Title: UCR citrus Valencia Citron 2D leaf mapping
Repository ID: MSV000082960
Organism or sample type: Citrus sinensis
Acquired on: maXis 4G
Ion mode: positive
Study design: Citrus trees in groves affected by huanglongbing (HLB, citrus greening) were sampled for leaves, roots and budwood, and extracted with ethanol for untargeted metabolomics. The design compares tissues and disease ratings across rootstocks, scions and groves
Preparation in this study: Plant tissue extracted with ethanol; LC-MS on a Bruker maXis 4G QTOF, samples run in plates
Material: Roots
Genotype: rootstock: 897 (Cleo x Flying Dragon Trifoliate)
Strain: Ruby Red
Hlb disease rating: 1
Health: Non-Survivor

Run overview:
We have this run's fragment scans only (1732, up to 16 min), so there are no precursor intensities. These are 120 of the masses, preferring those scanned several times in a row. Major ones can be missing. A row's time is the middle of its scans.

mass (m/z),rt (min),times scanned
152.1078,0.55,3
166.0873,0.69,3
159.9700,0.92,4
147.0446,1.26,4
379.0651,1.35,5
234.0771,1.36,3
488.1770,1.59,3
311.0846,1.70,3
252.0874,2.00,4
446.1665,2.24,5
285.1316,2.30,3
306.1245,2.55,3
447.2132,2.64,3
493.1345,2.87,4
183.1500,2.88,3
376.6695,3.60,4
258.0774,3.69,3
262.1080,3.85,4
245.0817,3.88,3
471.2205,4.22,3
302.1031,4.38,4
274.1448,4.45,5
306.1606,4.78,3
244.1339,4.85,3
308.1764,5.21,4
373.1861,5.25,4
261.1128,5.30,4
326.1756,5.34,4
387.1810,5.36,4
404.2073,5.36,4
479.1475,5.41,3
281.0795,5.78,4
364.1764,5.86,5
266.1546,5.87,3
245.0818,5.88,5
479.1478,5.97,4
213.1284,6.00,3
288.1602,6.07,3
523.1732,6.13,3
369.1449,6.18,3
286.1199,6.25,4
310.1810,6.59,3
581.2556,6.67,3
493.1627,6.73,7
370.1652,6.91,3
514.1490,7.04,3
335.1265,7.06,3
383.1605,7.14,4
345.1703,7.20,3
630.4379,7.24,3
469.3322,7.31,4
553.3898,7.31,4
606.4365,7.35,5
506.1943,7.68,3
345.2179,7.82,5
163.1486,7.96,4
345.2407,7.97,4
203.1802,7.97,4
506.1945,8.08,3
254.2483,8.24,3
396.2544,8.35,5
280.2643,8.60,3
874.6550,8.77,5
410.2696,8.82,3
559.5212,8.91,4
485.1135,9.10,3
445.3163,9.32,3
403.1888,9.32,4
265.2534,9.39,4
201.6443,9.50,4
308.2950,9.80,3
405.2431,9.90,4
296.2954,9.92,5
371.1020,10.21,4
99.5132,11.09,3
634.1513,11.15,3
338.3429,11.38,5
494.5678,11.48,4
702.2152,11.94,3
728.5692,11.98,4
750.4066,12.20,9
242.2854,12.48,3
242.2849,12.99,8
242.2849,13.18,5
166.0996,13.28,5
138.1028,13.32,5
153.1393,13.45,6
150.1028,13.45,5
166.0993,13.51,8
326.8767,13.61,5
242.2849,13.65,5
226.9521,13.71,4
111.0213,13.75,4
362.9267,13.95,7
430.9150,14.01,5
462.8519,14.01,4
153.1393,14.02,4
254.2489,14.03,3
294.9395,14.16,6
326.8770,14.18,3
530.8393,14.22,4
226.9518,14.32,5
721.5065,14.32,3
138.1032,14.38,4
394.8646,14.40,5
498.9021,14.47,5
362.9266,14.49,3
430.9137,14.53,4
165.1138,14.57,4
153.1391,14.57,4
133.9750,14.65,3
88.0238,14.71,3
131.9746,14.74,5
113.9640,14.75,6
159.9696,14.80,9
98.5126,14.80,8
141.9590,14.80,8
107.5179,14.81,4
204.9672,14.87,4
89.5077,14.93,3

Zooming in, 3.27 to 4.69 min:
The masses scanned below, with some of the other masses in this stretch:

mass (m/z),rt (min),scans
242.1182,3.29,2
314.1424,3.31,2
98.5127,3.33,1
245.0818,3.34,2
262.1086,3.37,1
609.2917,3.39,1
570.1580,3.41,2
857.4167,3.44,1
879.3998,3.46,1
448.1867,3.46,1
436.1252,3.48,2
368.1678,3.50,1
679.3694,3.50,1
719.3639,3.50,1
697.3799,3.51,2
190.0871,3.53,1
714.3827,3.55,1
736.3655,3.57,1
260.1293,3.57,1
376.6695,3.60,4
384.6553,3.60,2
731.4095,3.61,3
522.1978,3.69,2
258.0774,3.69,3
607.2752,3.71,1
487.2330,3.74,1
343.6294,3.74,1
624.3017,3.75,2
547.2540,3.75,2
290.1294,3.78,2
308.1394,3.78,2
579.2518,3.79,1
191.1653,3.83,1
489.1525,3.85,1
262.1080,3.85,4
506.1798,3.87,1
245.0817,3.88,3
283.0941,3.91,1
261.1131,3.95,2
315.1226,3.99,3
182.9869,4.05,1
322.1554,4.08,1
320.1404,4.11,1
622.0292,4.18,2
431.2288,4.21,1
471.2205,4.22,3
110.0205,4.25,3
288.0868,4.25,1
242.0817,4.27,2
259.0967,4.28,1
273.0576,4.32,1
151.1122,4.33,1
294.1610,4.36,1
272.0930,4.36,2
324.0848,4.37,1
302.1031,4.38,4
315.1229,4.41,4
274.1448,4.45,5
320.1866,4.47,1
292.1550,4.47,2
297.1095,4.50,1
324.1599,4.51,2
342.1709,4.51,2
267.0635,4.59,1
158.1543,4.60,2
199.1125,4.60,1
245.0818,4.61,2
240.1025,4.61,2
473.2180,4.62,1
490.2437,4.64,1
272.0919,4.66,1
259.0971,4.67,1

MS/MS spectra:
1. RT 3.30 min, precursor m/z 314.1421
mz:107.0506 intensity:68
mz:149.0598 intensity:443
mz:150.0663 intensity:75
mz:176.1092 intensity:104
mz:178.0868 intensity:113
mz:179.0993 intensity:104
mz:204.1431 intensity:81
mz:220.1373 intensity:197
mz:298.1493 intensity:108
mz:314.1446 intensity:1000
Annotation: Tentative formulas, best first: C15H24NO4S+ 0.47.

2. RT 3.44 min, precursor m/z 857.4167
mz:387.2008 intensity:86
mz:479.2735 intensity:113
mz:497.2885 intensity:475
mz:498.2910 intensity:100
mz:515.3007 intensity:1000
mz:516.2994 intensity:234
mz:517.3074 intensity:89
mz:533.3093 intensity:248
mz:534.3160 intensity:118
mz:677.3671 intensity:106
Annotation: Likely formula C42H64O18 ([M+H]+, ion C42H65O18+). (p = 0.82). Likely class: Steroids and steroid derivatives.
Peak assignments: m/z 677.3671 C40H53O9+ | m/z 533.3093 C30H45O8+ | m/z 515.3007 C30H43O7+ | m/z 497.2885 C30H41O6+ | m/z 387.2008 C19H31O8+

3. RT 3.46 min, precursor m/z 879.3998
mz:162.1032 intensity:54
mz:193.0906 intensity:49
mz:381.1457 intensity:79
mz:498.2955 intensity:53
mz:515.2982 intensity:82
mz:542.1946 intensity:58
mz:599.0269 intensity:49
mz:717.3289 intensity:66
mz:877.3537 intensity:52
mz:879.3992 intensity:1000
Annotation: Elutes with scan 2, and together they fit one molecule, C42H64O18, as [M+H]+ there and [M+Na]+ here. So this ion is probably C42H64NaO18+.

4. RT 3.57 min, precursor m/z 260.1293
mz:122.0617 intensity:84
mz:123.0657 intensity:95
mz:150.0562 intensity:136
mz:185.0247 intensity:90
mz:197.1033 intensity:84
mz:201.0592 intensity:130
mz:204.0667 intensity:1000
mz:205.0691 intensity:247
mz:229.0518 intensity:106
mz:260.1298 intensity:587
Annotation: Likely formula C15H17NO3 ([M+H]+, ion C15H18NO3+). (p = 0.85). Likely class: Quinolines and derivatives. A better scan would help confirm this.
Peak assignments: m/z 260.1298 C15H18NO3+ (precursor) | m/z 204.0667 C11H10NO3+ (C4H8 lost) | m/z 150.0562 C8H8NO2+

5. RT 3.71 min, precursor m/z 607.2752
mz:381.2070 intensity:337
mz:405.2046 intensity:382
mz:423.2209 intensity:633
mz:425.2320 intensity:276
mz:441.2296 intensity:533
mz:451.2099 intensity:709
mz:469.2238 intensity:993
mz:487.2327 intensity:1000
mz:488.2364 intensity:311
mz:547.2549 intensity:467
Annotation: Likely formula C31H42O12 ([M+H]+, ion C31H43O12+). (p = 0.91).
Peak assignments: m/z 547.2549 C29H39O10+ (C2H4O2 lost) | m/z 487.2327 C27H35O8+ | m/z 425.2320 C26H33O5+ | m/z 423.2209 C19H35O10+ | m/z 381.2070 C24H29O4+

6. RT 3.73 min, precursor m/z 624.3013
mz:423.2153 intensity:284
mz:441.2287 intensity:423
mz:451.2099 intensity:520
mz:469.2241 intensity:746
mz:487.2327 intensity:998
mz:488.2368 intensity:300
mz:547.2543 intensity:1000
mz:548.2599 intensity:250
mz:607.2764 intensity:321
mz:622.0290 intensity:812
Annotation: Elutes with scan 5, and the two masses fit one molecule, C31H42O12, as [M+H]+ there and [M+NH4]+ here. The ion is then C31H46NO12+.
Peak assignments: m/z 607.2764 C31H43O12+ (NH3 lost) | m/z 547.2543 C29H39O10+ (C2H7NO2 lost) | m/z 487.2327 C27H35O8+ | m/z 469.2241 C20H37O12+

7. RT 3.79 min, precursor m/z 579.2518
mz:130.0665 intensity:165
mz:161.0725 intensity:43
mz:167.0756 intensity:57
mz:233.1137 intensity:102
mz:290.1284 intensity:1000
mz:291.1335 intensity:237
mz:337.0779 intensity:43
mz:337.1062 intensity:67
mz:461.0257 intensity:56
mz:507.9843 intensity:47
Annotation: Possibly a dimer of the ion at 290.1284. Tentative formulas, best first: C33H34F3N2O4+ 0.99. The first would be C33H33F3N2O4 as [M+H]+.

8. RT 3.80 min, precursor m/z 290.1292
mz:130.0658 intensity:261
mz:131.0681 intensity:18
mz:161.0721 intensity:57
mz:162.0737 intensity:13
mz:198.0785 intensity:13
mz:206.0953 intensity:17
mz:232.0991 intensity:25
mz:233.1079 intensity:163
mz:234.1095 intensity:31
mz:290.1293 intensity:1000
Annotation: Likely formula C18H15N3O ([M+H]+, ion C18H16N3O+). (p = 0.91).
Peak assignments: m/z 290.1293 C18H16N3O+ (precursor) | m/z 233.1079 C16H13N2+ (C2H3NO lost) | m/z 206.0953 C15H12N+ (C3H4N2O lost) | m/z 161.0721 C9H9N2O+ | m/z 130.0658 C9H8N+

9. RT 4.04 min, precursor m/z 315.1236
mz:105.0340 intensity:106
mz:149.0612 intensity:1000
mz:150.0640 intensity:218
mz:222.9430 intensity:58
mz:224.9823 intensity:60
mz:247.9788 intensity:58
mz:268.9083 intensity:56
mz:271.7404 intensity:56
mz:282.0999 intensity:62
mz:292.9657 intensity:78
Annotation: Tentative composition C18H19O5+. A better scan would help confirm this.

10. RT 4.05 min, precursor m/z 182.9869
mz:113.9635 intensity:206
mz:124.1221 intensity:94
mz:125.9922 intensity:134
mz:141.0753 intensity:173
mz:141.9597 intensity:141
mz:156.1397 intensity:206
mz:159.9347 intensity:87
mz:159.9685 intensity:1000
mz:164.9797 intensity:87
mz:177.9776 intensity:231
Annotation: Likely inorganic or metal-containing ion. (p = 0.80)

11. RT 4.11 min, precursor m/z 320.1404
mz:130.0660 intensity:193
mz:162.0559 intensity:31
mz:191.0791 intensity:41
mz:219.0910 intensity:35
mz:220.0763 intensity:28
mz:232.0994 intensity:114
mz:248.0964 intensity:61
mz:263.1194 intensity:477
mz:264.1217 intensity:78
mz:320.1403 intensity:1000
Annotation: Likely formula C19H17N3O2 ([M+H]+, ion C19H18N3O2+). (p = 0.93).
Peak assignments: m/z 320.1403 C19H18N3O2+ (precursor) | m/z 263.1194 C17H15N2O+ (C2H3NO lost) | m/z 220.0763 C15H10NO+ | m/z 219.0910 C15H11N2+ | m/z 162.0559 C9H8NO2+ | m/z 130.0660 C9H8N+

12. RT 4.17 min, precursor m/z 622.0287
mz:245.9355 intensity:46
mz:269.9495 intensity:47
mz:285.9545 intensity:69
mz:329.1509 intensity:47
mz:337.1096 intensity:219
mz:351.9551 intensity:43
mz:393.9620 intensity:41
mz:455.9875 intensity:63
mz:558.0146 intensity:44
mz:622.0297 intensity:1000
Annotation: Losses from the precursor: CH2O2 + H2O to 558.0146.

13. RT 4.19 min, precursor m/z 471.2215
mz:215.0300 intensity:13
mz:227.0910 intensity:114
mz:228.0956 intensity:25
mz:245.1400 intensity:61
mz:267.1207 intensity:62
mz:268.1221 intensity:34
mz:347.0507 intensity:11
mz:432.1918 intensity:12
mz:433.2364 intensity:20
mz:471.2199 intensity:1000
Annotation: Tentative composition C21H36NaO10+. A better scan would help confirm this. (p = 0.85).
Peak assignments: m/z 471.2199 C21H36NaO10+ (precursor) | m/z 245.1400 C12H21O5+ | m/z 227.0910 C11H15O5+

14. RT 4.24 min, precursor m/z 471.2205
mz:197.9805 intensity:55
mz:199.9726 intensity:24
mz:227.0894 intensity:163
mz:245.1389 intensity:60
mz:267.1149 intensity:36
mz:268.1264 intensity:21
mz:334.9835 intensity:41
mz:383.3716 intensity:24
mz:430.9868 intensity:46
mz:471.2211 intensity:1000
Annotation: Likely formula C21H36O10 ([M+Na]+, ion C21H36NaO10+). A better scan would help confirm this. (p = 0.92).
Peak assignments: m/z 471.2211 C21H36NaO10+ (precursor) | m/z 245.1389 C12H21O5+

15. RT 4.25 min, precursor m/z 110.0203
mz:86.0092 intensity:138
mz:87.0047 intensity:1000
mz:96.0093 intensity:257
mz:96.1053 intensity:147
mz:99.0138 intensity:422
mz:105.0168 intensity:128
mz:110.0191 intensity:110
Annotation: Likely inorganic or metal-containing ion. A better scan would help confirm this. (p = 0.80)

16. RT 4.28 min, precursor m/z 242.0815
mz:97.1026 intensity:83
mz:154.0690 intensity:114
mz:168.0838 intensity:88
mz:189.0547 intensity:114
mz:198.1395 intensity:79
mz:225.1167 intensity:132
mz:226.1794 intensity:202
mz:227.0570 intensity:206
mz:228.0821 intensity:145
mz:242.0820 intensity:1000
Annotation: Ion formula C14H12NO3+; adduct and structure open. A better scan would help confirm this.

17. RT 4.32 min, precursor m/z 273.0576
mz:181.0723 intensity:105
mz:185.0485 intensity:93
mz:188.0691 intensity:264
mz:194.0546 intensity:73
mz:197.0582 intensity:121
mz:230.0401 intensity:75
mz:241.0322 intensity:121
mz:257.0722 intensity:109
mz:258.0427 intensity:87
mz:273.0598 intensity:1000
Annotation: Losses from the precursor: CH4O to 241.0322.

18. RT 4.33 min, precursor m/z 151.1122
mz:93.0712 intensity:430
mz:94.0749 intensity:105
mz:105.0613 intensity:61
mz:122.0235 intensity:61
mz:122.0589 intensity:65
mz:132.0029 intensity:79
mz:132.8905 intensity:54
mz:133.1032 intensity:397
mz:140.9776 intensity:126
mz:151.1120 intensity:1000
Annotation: Tentative composition C10H15O+.

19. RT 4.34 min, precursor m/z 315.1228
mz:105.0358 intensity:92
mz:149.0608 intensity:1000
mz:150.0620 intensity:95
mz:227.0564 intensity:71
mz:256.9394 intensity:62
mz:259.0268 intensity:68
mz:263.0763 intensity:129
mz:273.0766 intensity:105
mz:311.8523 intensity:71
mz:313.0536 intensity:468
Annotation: [M+H]+ of C18H18O5, probably Diethylene glycol dibenzoate, O=C(OCCOCCOC(=O)c1ccccc1)c1ccccc1. A better scan would help confirm this. (p = 0.86).
Structure candidates for C18H18O5 [M+H]+, most likely first: Diethylene glycol dibenzoate, O=C(OCCOCCOC(=O)c1ccccc1)c1ccccc1 (86%) | not listed (14%)
Peak assignments: m/z 273.0766 C15H13O5+ (C3H6 lost) | m/z 149.0608 C9H9O2+ (*CCOC(=O)c1ccccc1)

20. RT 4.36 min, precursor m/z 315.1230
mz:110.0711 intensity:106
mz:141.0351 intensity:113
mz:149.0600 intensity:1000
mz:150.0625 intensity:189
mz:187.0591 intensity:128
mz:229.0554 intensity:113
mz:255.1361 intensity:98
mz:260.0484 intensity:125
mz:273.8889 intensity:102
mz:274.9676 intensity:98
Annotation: [M+H]+ of C18H18O5, probably Diethylene glycol dibenzoate, O=C(OCCOCCOC(=O)c1ccccc1)c1ccccc1. A better scan would help confirm this. (p = 0.84).
Structure candidates for C18H18O5 [M+H]+, most likely first: Diethylene glycol dibenzoate, O=C(OCCOCCOC(=O)c1ccccc1)c1ccccc1 (84%) | not listed (16%)
Peak assignments: m/z 187.0591 C8H11O5+ | m/z 149.0600 C9H9O2+ (*CCOC(=O)c1ccccc1)

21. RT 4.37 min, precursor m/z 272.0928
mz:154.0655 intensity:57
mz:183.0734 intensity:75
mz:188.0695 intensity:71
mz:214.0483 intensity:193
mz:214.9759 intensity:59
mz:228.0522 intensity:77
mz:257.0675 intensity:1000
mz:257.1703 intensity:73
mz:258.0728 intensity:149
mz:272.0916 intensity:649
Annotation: Tentative composition C15H14NO4+. A better scan would help confirm this. (p = 0.88).
Peak assignments: m/z 272.0916 C15H14NO4+ (precursor) | m/z 214.0483 C12H8NO3+ (C3H6O lost) | m/z 188.0695 C11H10NO2+ (C4H4O2 lost) | m/z 154.0655 C11H8N+

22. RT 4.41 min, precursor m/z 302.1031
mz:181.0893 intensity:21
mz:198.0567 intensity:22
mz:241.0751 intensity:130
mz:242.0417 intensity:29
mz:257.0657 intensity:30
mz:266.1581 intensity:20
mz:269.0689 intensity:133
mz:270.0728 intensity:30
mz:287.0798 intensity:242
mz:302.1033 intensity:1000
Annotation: Likely formula C16H15NO5 ([M+H]+, ion C16H16NO5+). (p = 0.87).
Structure candidates for C16H15NO5 [M+H]+, most likely first: 1,3-dihydroxy-2,4-dimethoxy-10-methylacridin-9-one, COc1c(O)c(OC)c2c(c1O)c(=O)c1ccccc1n2C (15%) | grandisine I, COc1cc(O)c2c(=O)c3ccc(OC)c(O)c3n(C)c2c1 (5%) | COc1c(OC)c(O)c2c(c1O)c(=O)c1ccccc1n2C (5%) | not listed (75%)

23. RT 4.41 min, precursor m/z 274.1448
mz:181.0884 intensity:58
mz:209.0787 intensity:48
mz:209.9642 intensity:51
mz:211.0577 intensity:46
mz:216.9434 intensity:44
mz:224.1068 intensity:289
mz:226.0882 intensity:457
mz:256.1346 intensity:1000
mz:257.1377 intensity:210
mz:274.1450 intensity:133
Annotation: Likely formula C16H19NO3 ([M+H]+, ion C16H20NO3+). A better scan would help confirm this. (p = 0.76).
Peak assignments: m/z 274.1450 C16H20NO3+ (precursor) | m/z 256.1346 C16H18NO2+ (H2O lost) | m/z 224.1068 C15H14NO+

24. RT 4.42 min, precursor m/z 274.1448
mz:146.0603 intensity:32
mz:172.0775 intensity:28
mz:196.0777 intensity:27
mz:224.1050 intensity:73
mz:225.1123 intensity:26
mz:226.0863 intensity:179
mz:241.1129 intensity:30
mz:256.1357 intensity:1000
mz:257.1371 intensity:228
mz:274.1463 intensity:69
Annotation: Ion formula C16H20NO3+; adduct and structure open. A better scan would help confirm this.

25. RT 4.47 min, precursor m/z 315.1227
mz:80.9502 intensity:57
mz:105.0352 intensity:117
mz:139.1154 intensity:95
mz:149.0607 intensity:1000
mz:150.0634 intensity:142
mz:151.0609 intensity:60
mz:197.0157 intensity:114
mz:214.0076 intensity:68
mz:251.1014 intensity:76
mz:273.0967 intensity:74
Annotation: [M+H]+ of C18H18O5; best candidate, uncertain: Diethylene glycol dibenzoate, O=C(OCCOCCOC(=O)c1ccccc1)c1ccccc1. A better scan would help confirm this. (p = 0.53).
Structure candidates for C18H18O5 [M+H]+, most likely first: Diethylene glycol dibenzoate, O=C(OCCOCCOC(=O)c1ccccc1)c1ccccc1 (53%) | 3,9,10-trimethoxypterocarpan, COc1ccc2c(c1)OCC1c3ccc(OC)c(OC)c3OC21 (3%) | not listed (44%)
Peak assignments: m/z 151.0609 C5H11O5+ | m/z 149.0607 C9H9O2+

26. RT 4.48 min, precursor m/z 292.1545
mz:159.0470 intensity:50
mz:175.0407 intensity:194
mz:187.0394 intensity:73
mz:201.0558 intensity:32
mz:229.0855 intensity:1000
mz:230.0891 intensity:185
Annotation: Likely formula C16H18O4 ([M+NH4]+, ion C16H22NO4+). (p = 0.99). Likely class: Coumarins and derivatives.
Peak assignments: m/z 229.0855 C14H13O3+

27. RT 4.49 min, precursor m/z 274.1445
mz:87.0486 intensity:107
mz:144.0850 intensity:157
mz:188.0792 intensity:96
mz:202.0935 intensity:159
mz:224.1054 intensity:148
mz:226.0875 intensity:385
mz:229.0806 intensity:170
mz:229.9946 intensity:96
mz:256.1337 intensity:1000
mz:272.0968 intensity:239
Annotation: Likely formula C16H19NO3 ([M+H]+, ion C16H20NO3+). (p = 0.85).
Peak assignments: m/z 256.1337 C16H18NO2+ (H2O lost) | m/z 226.0875 C14H12NO2+ | m/z 224.1054 C15H14NO+

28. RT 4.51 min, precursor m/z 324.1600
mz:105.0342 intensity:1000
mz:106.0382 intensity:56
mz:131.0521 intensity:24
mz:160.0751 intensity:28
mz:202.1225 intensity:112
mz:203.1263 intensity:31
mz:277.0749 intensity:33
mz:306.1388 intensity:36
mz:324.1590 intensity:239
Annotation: Likely formula C20H21NO3 ([M+H]+, ion C20H22NO3+). A better scan would help confirm this. (p = 0.84).
Peak assignments: m/z 324.1590 C20H22NO3+ (precursor) | m/z 202.1225 C13H16NO+ | m/z 105.0342 C7H5O+

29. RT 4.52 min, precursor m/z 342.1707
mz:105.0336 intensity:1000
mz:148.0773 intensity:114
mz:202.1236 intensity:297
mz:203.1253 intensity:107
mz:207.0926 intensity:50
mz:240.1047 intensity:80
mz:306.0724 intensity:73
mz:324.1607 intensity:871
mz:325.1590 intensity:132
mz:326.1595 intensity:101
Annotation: Ion formula C20H24NO4+; adduct and structure open. A better scan would help confirm this. (p = 0.98).
Peak assignments: m/z 324.1607 C20H22NO3+ (H2O lost) | m/z 202.1236 C13H16NO+ | m/z 105.0336 C7H5O+

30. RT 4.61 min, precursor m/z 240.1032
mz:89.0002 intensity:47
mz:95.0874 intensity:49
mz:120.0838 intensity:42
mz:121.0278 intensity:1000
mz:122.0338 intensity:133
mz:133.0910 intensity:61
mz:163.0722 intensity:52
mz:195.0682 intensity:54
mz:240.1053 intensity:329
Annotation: Tentative composition C15H14NO2+. A better scan would help confirm this. (p = 0.68).
Peak assignments: m/z 121.0278 C7H5O2+

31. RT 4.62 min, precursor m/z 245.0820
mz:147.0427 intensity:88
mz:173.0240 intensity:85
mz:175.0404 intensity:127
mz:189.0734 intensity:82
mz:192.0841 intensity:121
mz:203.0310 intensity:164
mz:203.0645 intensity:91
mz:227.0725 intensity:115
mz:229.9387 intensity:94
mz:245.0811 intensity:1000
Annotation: Ion formula C14H13O4+; adduct and structure open. A better scan would help confirm this.

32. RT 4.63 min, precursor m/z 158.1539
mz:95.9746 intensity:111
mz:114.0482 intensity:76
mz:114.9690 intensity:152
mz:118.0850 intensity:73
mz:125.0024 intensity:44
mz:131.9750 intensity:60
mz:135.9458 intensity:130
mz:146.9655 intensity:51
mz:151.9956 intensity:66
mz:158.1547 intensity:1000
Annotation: Tentative composition C9H20NO+.

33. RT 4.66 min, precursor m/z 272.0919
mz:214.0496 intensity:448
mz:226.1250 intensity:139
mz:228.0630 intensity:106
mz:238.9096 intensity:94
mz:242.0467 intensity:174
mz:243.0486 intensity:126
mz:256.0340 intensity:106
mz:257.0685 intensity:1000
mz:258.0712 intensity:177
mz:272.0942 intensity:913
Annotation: Tentative composition C15H14NO4+. A better scan would help confirm this. (p = 0.82).
Peak assignments: m/z 272.0942 C15H14NO4+ (precursor) | m/z 242.0467 C13H8NO4+ (C2H6 lost) | m/z 214.0496 C12H8NO3+ (C3H6O lost)

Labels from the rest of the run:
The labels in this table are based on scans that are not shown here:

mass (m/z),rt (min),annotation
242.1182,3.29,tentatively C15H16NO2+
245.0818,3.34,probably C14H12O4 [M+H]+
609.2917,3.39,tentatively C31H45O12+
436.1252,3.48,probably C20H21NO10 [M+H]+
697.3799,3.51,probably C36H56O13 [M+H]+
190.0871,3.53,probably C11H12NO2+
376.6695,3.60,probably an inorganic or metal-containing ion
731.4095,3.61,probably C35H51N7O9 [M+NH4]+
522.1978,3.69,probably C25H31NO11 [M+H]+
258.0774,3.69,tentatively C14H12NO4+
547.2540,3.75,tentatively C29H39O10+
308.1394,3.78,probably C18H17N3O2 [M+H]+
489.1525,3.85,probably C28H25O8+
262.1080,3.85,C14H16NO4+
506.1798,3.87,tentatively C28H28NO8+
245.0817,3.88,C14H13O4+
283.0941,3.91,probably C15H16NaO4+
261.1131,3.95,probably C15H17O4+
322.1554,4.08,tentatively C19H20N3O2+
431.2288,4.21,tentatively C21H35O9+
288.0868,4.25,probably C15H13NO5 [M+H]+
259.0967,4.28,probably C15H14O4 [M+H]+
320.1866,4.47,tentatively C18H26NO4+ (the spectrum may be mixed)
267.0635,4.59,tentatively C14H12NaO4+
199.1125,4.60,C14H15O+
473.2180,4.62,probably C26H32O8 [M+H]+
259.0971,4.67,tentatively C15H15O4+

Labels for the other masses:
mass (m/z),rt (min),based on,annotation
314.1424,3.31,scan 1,unassigned
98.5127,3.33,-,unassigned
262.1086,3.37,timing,probably [M+NH4]+ of the molecule that gives 245.0818 (C14H12O4)
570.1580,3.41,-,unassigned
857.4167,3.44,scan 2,probably C42H64O18 [M+H]+
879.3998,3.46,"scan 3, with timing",probably [M+Na]+ of the molecule that gives 857.4167 (C42H64O18)
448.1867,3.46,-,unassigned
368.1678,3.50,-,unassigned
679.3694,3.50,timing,probably [M+H-H2O]+ of the molecule that gives 697.3799 (C36H56O13)
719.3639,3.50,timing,probably [M+Na]+ of the molecule that gives 697.3799 (C36H56O13)
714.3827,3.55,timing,probably [M+H]+ of the molecule that gives 731.4095 (C35H51N7O9)
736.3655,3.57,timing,probably [M+Na]+ of the molecule that gives 731.4095 (C35H51N7O9)
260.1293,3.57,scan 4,probably C15H17NO3 [M+H]+
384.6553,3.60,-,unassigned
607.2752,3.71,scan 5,probably C31H42O12 [M+H]+
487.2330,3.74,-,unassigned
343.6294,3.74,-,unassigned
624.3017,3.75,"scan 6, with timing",probably [M+NH4]+ of the molecule that gives 607.2752 (C31H42O12)
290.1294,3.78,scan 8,probably C18H15N3O [M+H]+
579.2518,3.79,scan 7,unassigned
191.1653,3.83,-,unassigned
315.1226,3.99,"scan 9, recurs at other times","tentatively C18H19O5+ (perhaps background, or a peak's tail)"
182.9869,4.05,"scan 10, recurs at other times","probably an inorganic or metal-containing ion (perhaps background, or a peak's tail)"
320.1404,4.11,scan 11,probably C19H17N3O2 [M+H]+
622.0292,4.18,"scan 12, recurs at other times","unassigned (perhaps background, or a peak's tail)"
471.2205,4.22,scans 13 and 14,probably C21H36O10 [M+Na]+
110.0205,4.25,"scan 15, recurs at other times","probably an inorganic or metal-containing ion (perhaps background, or a peak's tail)"
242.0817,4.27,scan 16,probably C14H12NO3+
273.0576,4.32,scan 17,unassigned
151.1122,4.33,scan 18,tentatively C10H15O+
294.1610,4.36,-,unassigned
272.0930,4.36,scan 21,tentatively C15H14NO4+
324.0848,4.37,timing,probably [M+Na]+ of the molecule that gives 302.1031 (C16H15NO5)
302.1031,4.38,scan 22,probably C16H15NO5 [M+H]+
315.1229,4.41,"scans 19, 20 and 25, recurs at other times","likely Diethylene glycol dibenzoate, C18H18O5 [M+H]+, usually a lab contaminant (perhaps background, or a peak's tail)"
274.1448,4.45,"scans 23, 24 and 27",probably C16H19NO3 [M+H]+
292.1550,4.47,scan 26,probably C16H18O4 [M+NH4]+
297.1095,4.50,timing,probably [M+Na]+ of the molecule that gives 292.1550 (C16H18O4)
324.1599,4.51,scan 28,probably C20H21NO3 [M+H]+
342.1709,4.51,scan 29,probably C20H24NO4+
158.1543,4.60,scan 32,tentatively C9H20NO+
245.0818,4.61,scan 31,probably C14H13O4+
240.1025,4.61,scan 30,tentatively C15H14NO2+
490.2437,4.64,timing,probably [M+NH4]+ of the molecule that gives 473.2180 (C26H32O8)
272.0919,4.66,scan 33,tentatively C15H14NO4+

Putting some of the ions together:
- At 3.34 min, 2 masses probably come from one molecule, C14H12O4: 245.0818 [M+H]+ and 262.1086 [M+NH4]+.
- At 3.44 min, 2 masses probably come from one molecule, C42H64O18: 857.4167 [M+H]+ and 879.3998 [M+Na]+.
- At 3.51 min, 3 masses probably come from one molecule, C36H56O13: 697.3799 [M+H]+, 719.3639 [M+Na]+ and 679.3694 [M+H-H2O]+.
- At 3.61 min, 3 masses probably come from one molecule, C35H51N7O9: 731.4095 [M+NH4]+, 714.3827 [M+H]+ and 736.3655 [M+Na]+.
- At 3.71 min, 2 masses probably come from one molecule, C31H42O12: 607.2752 [M+H]+ and 624.3017 [M+NH4]+.
- At 4.38 min, 2 masses probably come from one molecule, C16H15NO5: 302.1031 [M+H]+ and 324.0848 [M+Na]+.
- At 4.47 min, 2 masses probably come from one molecule, C16H18O4: 292.1550 [M+NH4]+ and 297.1095 [M+Na]+.
- At 4.62 min, 2 masses probably come from one molecule, C26H32O8: 473.2180 [M+H]+ and 490.2437 [M+NH4]+.